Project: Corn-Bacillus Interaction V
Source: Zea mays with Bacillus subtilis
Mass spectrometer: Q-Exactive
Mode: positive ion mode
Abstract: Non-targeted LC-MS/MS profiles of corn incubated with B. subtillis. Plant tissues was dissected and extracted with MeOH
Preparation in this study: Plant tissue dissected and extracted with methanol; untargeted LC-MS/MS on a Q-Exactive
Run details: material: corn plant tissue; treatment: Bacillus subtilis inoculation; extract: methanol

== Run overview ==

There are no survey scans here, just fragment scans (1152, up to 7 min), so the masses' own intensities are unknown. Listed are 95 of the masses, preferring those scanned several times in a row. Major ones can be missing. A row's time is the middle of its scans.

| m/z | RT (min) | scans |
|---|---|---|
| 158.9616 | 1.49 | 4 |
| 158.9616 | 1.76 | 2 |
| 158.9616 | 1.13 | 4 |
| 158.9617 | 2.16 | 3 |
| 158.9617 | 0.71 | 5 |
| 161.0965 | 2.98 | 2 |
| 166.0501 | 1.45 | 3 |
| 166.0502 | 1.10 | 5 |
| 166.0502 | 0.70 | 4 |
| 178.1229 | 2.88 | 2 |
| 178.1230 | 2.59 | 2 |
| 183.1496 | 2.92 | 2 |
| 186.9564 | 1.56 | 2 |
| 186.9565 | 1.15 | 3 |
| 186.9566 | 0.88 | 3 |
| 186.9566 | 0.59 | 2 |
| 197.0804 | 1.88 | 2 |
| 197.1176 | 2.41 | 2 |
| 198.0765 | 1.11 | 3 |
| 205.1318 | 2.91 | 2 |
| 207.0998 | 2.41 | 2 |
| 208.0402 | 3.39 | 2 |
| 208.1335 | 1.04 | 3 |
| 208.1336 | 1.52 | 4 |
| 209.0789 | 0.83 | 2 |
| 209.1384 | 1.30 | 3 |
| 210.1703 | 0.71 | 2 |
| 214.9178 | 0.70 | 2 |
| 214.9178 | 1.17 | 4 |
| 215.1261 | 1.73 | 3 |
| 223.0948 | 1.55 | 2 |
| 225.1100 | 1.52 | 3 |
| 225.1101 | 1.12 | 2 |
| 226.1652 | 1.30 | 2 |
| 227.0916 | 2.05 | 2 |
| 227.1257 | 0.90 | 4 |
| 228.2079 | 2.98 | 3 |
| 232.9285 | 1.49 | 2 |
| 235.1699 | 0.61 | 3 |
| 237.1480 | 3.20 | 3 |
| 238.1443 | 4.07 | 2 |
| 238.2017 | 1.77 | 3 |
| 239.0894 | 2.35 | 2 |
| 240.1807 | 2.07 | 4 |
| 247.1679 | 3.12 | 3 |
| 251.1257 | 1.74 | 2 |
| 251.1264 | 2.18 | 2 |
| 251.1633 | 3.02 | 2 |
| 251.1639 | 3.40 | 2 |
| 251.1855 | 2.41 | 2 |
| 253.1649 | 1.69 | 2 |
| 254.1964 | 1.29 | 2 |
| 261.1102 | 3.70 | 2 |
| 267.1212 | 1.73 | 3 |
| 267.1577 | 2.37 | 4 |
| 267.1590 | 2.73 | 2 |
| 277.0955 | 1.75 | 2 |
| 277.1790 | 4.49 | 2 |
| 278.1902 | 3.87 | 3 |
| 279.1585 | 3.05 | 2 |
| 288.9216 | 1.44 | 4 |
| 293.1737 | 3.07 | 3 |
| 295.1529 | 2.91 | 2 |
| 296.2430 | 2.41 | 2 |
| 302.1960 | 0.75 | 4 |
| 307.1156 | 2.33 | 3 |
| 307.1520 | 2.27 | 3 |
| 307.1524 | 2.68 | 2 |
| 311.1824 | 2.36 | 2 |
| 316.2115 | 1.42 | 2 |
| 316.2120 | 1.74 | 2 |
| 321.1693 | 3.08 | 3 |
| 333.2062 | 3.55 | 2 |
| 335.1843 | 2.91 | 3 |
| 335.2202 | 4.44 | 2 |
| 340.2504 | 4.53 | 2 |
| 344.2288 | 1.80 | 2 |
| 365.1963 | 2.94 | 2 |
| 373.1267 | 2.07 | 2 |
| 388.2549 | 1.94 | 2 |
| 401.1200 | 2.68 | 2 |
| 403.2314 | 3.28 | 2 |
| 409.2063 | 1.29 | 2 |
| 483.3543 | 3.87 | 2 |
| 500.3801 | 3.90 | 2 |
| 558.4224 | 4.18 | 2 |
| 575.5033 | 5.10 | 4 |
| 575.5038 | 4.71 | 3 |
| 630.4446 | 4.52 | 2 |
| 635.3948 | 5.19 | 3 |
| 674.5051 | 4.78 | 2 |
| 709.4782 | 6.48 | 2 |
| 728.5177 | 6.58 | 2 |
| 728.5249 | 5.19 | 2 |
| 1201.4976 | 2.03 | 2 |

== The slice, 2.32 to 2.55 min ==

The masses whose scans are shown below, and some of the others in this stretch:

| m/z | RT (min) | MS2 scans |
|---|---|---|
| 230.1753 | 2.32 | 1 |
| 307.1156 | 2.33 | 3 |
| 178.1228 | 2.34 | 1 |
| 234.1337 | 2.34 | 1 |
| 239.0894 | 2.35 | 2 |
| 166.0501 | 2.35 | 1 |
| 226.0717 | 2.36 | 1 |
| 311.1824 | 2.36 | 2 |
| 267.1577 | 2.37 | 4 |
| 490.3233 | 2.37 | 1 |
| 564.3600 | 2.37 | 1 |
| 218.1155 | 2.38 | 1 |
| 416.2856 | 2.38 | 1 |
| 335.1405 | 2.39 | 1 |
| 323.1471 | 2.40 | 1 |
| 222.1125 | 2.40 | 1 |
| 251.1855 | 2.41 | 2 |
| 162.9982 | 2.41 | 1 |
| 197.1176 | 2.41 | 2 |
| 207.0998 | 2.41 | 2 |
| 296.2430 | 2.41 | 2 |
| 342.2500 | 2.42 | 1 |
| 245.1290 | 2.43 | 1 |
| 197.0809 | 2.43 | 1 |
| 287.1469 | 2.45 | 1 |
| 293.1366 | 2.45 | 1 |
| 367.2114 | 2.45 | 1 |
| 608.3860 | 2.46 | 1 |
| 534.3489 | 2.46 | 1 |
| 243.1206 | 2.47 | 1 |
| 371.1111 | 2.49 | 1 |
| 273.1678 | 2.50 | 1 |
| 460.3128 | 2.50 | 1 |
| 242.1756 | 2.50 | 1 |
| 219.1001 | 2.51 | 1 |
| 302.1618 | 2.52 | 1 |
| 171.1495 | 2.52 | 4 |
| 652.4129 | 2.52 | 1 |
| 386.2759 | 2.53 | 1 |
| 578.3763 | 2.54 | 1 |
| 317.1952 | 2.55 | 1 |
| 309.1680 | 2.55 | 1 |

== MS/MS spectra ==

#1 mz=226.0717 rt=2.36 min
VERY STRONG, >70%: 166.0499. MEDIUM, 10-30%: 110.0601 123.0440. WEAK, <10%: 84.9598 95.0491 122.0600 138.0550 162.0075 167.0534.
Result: [M+H]+ of C10H11NO5; best candidate, uncertain: HDMBOA, COc1ccc2c(c1)OC(O)C(=O)N2OC. (p = 0.64).
Ranked candidates for C10H11NO5 [M+H]+:
HDMBOA, COc1ccc2c(c1)OC(O)C(=O)N2OC 0.64
4-hydroxy-2,7-dimethoxy-1,4-benzoxazin-3-one, COc1ccc2c(c1)OC(OC)C(=O)N2O 0.04
COC(=O)C(=O)Nc1cc(OC)ccc1O (in silico) 0.03
not listed 0.29
Fragment ions:
166.0499 = C8H8NO3+
138.0550 = C7H8NO2+
123.0440 = C7H7O2+
122.0600 = C7H8NO+
110.0601 = C6H8NO+
95.0491 = C6H7O+

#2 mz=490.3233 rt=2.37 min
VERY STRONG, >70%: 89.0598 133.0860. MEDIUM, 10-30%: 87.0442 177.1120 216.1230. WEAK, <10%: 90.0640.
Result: Ion formula probably C21H48NO11+. (p = 0.61).
Ranked candidates for C21H44O11 [M+NH4]+:
COCCOCCOCCOCCOCCOCCOCCOCCOCCOCCO 0.37
not listed 0.63
Fragment ions:
216.1230 = C10H18NO4+
177.1120 = C8H17O4+
133.0860 = C6H13O3+
89.0598 = C4H9O2+
87.0442 = C4H7O2+

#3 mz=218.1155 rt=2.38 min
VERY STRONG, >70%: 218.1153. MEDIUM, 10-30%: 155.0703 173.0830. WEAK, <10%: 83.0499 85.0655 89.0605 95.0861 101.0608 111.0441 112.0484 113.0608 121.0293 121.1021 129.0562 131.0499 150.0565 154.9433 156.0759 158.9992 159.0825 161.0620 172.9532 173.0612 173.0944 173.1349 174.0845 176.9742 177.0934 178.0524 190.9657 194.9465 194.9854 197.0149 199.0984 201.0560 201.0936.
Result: Likely formula C11H17NO2 ([M+Na]+, ion C11H17NNaO2+).

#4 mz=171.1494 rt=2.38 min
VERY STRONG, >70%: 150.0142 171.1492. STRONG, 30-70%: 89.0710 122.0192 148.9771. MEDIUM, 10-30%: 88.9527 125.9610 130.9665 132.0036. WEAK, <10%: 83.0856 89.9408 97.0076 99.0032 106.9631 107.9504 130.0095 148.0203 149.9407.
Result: Ion formula C9H19N2O+; adduct and structure open. This ion alone may not settle the call. Some main peaks are unassigned, so the spectrum may be mixed.

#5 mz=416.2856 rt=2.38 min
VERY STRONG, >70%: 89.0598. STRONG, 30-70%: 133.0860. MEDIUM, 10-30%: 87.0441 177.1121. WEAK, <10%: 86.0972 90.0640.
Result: Likely formula C18H38O9 ([M+NH4]+, ion C18H42NO9+). (p = 0.81). Likely class: Organooxygen compounds.
Ranked candidates for C18H38O9 [M+NH4]+:
3,6,9,12,15,18,21,24-octaoxahexacosan-1-ol, CCOCCOCCOCCOCCOCCOCCOCCOCCO 0.41
not listed 0.59
Fragment ions:
177.1121 = C8H17O4+
133.0860 = C6H13O3+
89.0598 = C4H9O2+
87.0441 = C4H7O2+

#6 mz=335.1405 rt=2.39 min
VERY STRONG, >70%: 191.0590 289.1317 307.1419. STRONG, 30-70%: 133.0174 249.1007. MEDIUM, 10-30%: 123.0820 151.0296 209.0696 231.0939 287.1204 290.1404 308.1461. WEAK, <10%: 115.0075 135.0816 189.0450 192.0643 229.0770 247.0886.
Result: Likely calcium adduct ion: CaC17H24N2ONa+. (p = 0.54)

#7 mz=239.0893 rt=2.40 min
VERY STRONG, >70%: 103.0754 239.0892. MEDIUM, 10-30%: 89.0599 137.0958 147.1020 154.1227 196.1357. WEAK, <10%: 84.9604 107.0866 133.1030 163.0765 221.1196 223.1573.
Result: [M+Na]+ of C10H16O5; best candidate, uncertain: Lactone G (AA-DEG), O=C1CCCCC(=O)OCCOCCO1. This ion alone may not settle the call. (p = 0.58).
Fragment ions:
239.0892 = C10H16NaO5+ (precursor)
147.1020 = C7H15O3+
137.0958 = C9H13O+
107.0866 = C8H11+
103.0754 = C5H11O2+
89.0599 = C4H9O2+

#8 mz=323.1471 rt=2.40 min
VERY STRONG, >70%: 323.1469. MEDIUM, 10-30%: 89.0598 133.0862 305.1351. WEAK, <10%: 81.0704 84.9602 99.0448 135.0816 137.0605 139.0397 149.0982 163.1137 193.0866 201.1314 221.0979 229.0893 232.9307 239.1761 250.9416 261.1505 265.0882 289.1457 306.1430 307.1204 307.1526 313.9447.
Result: Likely formula C15H24O6 ([M+Na]+, ion C15H24NaO6+). (p = 0.74).
Fragment ions:
323.1469 = C15H24NaO6+ (precursor)
306.1430 = C15H23NaO5+•
305.1351 = C15H22NaO5+
193.0866 = C11H13O3+
139.0397 = C7H7O3+
137.0605 = C8H9O2+
133.0862 = C6H13O3+
99.0448 = C5H7O2+
89.0598 = C4H9O2+
81.0704 = C6H9+

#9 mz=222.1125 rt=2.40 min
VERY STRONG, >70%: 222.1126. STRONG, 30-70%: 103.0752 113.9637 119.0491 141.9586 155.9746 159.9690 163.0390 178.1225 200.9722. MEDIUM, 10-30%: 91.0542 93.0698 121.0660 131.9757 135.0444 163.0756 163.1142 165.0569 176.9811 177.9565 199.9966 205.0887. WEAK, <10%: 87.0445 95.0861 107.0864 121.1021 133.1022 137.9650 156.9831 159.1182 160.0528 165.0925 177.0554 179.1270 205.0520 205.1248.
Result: Ion formula probably C12H16NO3+.

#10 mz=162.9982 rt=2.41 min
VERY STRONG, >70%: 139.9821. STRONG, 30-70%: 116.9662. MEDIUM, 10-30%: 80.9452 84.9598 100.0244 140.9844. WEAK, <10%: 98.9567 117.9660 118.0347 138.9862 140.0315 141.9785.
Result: Likely inorganic or metal-containing ion. (p = 0.80)

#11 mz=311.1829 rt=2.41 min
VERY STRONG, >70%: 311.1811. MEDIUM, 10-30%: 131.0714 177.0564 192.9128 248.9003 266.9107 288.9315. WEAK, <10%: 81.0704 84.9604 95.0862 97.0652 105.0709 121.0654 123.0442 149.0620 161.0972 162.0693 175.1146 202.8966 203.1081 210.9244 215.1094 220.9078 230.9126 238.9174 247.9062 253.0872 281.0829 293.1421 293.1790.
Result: Fragments with one fitting formula: 97.0652 C6H9O+, 95.0862 C7H11+, 81.0704 C6H9+.

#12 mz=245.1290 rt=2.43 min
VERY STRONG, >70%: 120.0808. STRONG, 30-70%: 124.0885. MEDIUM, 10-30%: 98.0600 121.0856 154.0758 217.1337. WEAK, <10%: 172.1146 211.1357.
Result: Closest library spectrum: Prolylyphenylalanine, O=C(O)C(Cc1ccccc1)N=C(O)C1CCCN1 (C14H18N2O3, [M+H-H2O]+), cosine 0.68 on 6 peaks; too weak to name it. Tentative formulas, best first: C14H17N2O2+, score 0.77. Assuming C14H17N2O2+: assigned ions: 217.1337 C13H17N2O+, 120.0808 C8H10N+, 98.0600 C5H8NO+. Losses from the precursor: CO to 217.1337.

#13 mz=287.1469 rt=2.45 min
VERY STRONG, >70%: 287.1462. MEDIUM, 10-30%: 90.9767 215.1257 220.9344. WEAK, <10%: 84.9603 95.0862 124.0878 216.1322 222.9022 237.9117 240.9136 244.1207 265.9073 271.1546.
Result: Ion formula probably C12H24NaO6+.

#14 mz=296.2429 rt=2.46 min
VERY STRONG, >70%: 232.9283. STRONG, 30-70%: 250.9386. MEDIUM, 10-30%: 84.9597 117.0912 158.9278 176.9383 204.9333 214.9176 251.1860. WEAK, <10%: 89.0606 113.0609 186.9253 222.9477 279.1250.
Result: Likely inorganic or metal-containing ion. This scan alone may not settle the call. (p = 0.78)

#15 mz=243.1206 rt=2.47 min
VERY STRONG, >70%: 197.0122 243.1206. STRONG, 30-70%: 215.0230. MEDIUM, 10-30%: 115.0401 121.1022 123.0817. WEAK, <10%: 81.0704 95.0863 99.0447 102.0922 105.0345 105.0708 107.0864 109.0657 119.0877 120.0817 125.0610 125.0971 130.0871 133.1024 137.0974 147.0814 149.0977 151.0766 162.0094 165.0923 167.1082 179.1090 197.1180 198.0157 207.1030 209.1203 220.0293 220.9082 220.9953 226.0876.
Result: Fragments with one fitting formula: 107.0864 C8H11+, 81.0704 C6H9+.

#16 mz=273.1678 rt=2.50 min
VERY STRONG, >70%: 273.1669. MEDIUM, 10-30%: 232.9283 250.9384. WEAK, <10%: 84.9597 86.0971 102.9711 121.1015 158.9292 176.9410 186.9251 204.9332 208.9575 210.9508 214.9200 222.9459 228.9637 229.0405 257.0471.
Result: Ion formula probably C12H26NaO5+. This ion alone may not settle the call.

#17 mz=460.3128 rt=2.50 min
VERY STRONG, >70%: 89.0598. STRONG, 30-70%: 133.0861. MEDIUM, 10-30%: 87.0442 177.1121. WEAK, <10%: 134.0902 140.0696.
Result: [M+NH4]+ of C20H42O10; best candidate, uncertain: PEG-10EO, CCOCCOCCOCCOCCOCCOCCOCCOCCOCCO. (p = 0.52).
Ranked candidates for C20H42O10 [M+NH4]+:
PEG-10EO, CCOCCOCCOCCOCCOCCOCCOCCOCCOCCO 0.52
not listed 0.48
Fragment ions:
177.1121 = C8H17O4+
133.0861 = C6H13O3+
89.0598 = C4H9O2+
87.0442 = C4H7O2+

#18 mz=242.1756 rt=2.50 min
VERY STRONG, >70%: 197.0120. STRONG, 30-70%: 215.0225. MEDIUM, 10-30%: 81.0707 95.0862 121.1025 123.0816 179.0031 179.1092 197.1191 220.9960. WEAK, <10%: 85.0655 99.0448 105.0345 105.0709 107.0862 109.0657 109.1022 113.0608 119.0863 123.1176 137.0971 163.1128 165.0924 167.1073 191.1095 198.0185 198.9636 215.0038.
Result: Ion formula probably C13H24NO3+. Some main peaks are unassigned, so the spectrum may be mixed.

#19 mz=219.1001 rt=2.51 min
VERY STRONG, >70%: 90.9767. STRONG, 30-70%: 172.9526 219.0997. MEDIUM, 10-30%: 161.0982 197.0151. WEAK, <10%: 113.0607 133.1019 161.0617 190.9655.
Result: Ion formula C11H16NaO3+; adduct and structure open. This ion alone may not settle the call. Some main peaks are unassigned, so the spectrum may be mixed.

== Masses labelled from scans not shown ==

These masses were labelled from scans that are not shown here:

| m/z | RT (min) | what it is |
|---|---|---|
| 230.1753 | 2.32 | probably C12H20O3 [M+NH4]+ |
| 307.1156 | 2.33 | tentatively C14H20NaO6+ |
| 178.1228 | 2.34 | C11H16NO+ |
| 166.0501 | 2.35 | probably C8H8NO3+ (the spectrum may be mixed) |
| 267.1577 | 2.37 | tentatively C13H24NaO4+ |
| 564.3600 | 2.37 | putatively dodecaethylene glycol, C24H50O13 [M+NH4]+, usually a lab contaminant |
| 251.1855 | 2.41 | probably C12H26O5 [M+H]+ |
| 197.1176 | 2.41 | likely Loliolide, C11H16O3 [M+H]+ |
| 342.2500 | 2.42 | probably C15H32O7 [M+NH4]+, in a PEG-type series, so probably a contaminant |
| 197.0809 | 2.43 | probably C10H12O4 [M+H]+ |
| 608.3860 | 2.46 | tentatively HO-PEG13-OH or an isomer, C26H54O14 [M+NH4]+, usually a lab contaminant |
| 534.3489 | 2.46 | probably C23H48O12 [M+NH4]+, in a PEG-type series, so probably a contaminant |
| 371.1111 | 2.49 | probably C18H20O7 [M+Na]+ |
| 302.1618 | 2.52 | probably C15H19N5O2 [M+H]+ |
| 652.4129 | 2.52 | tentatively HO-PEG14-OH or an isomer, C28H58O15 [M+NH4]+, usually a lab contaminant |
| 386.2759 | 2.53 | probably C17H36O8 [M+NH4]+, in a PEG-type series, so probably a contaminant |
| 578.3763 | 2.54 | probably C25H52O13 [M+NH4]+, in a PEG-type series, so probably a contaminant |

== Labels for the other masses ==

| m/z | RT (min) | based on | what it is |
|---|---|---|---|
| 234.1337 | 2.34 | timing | probably [M+NH4]+ of the molecule that gives 239.0894 (tentatively Lactone G (AA-DEG)), usually a lab contaminant |
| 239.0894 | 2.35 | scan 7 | tentatively Lactone G (AA-DEG), C10H16O5 [M+Na]+, usually a lab contaminant |
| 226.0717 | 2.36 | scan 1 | tentatively HDMBOA, C10H11NO5 [M+H]+ |
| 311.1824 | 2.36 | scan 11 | unassigned |
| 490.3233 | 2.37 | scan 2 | tentatively C21H48NO11+, in a PEG-type series, so probably a contaminant |
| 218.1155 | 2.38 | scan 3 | probably C11H17NO2 [M+Na]+ |
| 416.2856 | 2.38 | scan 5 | probably C18H38O9 [M+NH4]+, in a PEG-type series, so probably a contaminant |
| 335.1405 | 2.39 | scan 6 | probably a calcium adduct ion |
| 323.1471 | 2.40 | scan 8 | probably C15H24O6 [M+Na]+ |
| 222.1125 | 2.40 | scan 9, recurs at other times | tentatively C12H16NO3+ (perhaps background, or a peak's tail) |
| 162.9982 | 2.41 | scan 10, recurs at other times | probably an inorganic or metal-containing ion (perhaps background, or a peak's tail) |
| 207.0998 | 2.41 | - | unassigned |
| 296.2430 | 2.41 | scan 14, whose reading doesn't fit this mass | unassigned |
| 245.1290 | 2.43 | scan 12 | unassigned |
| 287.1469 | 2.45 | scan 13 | tentatively C12H24NaO6+ |
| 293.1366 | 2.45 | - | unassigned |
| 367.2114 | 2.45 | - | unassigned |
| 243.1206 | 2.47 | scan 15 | unassigned |
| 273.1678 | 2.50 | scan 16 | tentatively C12H26NaO5+ |
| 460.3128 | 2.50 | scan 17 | tentatively PEG-10EO, C20H42O10 [M+NH4]+, usually a lab contaminant |
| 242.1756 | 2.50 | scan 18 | tentatively C13H24NO3+ (the spectrum may be mixed) |
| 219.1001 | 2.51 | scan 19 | probably C11H16NaO3+ (the spectrum may be mixed) |
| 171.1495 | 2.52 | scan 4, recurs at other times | probably C9H19N2O+ (the spectrum may be mixed) (perhaps background, or a peak's tail) |
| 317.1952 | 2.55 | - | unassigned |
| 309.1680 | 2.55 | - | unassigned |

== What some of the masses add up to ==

- At 2.35 min, 2 masses probably come from one molecule, tentatively Lactone G (AA-DEG) (C10H16O5), usually a lab contaminant: 239.0894 [M+Na]+ and 234.1337 [M+NH4]+.